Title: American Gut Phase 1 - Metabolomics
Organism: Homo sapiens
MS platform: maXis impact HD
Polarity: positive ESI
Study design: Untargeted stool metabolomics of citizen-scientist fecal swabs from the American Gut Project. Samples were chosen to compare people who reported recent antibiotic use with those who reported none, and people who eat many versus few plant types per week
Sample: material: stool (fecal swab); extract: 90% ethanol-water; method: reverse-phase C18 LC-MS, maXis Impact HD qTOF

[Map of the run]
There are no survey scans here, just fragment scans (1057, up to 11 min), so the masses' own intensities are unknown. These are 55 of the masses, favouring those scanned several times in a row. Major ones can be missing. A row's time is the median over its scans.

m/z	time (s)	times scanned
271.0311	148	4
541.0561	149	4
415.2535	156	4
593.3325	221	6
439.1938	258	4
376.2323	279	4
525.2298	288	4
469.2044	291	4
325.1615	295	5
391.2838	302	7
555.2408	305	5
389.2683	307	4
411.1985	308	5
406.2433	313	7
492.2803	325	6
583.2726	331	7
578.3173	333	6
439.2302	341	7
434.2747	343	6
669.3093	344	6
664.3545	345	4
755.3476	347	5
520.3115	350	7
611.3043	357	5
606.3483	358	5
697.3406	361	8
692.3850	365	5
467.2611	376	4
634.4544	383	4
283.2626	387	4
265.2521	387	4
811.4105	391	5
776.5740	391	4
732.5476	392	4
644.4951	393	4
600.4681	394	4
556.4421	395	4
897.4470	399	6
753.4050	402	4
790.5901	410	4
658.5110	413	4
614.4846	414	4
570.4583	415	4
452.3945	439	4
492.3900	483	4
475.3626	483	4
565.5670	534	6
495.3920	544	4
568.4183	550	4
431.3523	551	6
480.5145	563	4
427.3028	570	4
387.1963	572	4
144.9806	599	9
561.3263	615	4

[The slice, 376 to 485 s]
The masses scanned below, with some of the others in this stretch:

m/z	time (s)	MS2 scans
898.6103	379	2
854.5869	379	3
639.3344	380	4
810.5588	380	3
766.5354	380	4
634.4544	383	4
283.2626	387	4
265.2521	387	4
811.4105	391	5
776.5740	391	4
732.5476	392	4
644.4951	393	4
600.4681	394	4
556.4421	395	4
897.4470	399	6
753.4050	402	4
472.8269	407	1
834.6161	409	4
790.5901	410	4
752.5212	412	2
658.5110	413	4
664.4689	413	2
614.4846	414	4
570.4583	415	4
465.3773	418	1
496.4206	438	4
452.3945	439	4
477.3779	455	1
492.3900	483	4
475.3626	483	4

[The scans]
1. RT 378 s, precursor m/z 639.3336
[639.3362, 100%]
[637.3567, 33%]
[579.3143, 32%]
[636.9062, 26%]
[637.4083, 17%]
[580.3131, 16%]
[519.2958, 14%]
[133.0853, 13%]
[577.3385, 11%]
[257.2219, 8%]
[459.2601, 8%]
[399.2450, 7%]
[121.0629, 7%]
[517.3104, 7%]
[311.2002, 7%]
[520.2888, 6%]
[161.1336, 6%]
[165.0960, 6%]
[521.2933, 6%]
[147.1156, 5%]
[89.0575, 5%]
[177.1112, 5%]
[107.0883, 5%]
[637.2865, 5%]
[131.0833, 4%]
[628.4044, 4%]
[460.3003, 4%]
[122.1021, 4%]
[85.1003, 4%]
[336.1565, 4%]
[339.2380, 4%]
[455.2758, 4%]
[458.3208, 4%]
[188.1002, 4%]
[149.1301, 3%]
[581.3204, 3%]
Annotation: Tentative composition C31H52NaO12+. This scan alone may not settle the call.

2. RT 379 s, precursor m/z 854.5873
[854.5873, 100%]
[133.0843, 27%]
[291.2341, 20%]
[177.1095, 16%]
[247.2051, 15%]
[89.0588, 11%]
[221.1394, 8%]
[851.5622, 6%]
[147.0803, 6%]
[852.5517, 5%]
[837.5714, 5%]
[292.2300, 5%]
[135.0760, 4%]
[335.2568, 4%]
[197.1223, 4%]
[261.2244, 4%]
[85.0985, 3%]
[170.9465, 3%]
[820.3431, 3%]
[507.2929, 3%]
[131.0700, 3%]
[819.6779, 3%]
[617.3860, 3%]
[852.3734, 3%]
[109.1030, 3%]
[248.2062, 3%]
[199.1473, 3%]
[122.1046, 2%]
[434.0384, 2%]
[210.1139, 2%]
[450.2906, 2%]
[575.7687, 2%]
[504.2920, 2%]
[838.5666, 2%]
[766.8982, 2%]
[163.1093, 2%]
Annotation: Tentative composition C43H84NO15+. This scan alone may not settle the call.

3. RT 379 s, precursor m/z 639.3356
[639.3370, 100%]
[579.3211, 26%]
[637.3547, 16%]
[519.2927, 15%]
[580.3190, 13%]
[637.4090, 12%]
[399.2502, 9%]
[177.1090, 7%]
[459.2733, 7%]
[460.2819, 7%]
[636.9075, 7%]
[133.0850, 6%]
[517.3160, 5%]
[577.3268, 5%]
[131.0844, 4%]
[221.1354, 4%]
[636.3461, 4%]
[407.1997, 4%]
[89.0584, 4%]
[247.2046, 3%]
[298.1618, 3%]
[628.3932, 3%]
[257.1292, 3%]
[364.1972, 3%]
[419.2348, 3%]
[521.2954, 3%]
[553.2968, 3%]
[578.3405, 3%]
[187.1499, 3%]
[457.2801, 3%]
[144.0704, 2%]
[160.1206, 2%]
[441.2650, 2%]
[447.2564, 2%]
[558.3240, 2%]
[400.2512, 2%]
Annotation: Tentative composition C31H52NaO12+. This scan alone may not settle the call.

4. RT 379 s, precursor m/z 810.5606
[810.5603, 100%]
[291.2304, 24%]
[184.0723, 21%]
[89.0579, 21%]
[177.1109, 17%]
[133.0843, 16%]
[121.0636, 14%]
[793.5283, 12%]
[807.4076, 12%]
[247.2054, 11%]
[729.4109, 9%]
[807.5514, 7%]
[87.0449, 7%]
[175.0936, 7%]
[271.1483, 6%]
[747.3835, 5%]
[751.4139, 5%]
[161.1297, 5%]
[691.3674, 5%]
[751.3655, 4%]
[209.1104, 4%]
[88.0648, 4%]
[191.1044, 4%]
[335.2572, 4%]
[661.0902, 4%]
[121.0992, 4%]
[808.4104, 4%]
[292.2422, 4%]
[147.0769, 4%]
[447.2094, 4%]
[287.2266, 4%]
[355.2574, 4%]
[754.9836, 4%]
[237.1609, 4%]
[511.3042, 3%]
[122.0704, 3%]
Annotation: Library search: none. No formula scored well. By mass alone: 122.0704 C6H8N3+, 87.0449 C4H7O2+.

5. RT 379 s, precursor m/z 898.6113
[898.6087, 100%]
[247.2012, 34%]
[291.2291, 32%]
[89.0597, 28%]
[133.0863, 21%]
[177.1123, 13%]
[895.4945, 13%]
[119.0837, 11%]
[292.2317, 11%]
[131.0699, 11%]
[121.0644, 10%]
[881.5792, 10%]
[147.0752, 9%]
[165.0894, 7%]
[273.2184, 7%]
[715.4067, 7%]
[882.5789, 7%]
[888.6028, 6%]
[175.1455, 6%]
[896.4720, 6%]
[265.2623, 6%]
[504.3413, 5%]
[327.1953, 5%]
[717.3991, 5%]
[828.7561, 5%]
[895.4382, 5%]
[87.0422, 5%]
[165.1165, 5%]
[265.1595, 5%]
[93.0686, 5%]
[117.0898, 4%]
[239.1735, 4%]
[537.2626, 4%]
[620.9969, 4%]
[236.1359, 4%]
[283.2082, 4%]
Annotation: Tentative composition C45H88NO16+. This scan alone may not settle the call.

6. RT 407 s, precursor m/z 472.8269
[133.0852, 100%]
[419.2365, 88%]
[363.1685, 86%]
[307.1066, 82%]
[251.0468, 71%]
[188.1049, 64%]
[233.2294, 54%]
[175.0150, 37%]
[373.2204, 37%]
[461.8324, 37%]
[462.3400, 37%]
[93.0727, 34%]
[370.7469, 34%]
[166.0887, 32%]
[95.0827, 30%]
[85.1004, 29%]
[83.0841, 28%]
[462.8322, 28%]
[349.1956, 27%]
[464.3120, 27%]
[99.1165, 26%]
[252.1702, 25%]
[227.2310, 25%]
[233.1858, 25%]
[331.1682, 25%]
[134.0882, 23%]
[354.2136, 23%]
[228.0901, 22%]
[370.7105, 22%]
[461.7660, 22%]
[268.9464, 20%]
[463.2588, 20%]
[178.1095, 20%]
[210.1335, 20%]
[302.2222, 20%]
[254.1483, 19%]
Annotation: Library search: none. No formula scored well. By mass alone: 99.1165 C7H15+, 85.1004 C6H13+.

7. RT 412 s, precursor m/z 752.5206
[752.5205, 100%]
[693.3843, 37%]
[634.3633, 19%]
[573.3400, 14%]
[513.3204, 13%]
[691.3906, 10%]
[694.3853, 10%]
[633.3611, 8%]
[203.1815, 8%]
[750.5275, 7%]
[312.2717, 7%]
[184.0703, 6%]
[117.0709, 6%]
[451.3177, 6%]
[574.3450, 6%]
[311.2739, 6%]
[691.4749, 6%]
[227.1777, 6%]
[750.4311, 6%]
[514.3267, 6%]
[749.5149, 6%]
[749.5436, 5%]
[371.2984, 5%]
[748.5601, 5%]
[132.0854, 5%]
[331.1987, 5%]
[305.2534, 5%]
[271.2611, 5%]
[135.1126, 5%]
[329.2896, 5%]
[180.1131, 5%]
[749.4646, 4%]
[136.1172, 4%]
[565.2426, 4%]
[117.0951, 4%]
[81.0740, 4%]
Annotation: Tentative composition C40H76NNaO8P+.

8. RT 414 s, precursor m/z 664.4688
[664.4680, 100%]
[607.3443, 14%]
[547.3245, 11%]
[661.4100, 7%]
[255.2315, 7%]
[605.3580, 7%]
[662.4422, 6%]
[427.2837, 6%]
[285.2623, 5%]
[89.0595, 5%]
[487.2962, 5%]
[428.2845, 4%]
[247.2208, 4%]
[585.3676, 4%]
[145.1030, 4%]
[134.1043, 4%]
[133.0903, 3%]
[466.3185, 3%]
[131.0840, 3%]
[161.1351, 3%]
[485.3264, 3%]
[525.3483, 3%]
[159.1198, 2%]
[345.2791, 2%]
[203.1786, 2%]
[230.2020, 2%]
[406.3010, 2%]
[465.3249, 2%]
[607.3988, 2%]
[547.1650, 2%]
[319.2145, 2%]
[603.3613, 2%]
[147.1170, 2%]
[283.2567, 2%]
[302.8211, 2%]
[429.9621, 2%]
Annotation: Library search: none. No formula scored well. By mass alone: 147.1170 C11H15+, 89.0595 C4H9O2+. Commonly read as 89.0595 (polyethylene glycol unit), though other structures fit.

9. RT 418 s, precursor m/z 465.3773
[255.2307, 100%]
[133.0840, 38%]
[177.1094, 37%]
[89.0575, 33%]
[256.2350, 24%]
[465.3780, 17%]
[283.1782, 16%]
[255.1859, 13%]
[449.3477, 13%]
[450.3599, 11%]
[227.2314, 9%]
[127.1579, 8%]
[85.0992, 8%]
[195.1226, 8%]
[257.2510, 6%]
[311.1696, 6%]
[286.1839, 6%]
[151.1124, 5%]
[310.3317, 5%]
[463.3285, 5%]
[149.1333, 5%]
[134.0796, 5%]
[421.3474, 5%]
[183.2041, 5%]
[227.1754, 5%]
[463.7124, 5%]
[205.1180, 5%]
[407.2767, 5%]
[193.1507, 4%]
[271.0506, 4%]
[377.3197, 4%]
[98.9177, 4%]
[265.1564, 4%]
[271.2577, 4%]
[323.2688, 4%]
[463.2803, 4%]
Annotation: Composition C25H53O7+; not identified further. This scan alone may not settle the call. Some main peaks are unassigned, so the spectrum may be mixed.

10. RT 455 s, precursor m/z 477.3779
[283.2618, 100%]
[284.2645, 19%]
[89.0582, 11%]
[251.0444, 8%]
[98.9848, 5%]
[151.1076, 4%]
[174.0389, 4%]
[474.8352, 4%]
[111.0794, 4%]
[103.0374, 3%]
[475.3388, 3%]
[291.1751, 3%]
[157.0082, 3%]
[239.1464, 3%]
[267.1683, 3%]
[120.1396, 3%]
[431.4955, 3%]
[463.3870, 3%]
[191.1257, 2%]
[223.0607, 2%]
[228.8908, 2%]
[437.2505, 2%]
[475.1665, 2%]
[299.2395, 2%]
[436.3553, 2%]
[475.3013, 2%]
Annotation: Composition C26H53O7+; not identified further. Another ion of the same compound would help confirm this. (p = 0.92)

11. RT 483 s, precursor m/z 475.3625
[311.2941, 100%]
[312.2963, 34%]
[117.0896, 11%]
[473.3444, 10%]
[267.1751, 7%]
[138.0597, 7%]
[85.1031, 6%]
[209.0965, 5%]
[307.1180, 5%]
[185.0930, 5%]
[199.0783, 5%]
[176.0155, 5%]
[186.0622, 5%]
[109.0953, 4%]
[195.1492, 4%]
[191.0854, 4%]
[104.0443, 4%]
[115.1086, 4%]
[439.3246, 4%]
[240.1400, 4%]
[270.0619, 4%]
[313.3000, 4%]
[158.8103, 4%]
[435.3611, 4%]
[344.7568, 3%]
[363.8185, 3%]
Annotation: Composition C26H51O7+; not identified further. (p = 0.96)

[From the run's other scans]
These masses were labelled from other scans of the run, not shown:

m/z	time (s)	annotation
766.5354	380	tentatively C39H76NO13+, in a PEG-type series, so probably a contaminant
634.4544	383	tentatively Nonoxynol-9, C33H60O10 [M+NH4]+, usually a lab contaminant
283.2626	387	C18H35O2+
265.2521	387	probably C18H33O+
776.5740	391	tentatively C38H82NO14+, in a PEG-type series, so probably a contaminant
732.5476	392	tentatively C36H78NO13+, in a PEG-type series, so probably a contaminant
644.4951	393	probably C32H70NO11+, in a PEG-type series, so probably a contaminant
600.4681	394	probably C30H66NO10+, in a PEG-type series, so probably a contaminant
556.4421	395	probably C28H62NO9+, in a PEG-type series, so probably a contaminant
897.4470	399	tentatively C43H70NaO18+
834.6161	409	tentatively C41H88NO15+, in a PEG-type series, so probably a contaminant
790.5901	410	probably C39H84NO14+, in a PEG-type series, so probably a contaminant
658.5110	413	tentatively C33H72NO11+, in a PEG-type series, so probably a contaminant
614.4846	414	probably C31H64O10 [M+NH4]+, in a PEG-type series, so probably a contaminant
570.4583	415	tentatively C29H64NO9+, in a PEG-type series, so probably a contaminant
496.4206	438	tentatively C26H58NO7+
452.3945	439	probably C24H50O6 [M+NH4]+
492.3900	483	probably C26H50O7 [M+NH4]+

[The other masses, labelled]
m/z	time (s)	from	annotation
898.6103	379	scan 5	tentatively C45H88NO16+, in a PEG-type series, so probably a contaminant
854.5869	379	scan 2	tentatively C43H84NO15+, in a PEG-type series, so probably a contaminant
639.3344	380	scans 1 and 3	tentatively C31H52NaO12+
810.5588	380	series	probably a PEG-type polymer or detergent, one of a series with steps of C2H4O
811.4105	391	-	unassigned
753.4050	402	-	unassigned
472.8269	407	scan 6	unassigned
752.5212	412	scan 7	tentatively C40H76NNaO8P+
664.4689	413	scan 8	unassigned
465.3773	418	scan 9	probably C25H53O7+ (the spectrum may be mixed)
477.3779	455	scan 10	probably C26H53O7+
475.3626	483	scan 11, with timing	probably [M+H]+ of the molecule that gives 492.3900 (C26H50O7)

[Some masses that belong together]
- At 483 s, 2 masses probably come from one molecule, C26H50O7: 492.3900 [M+NH4]+ and 475.3626 [M+H]+.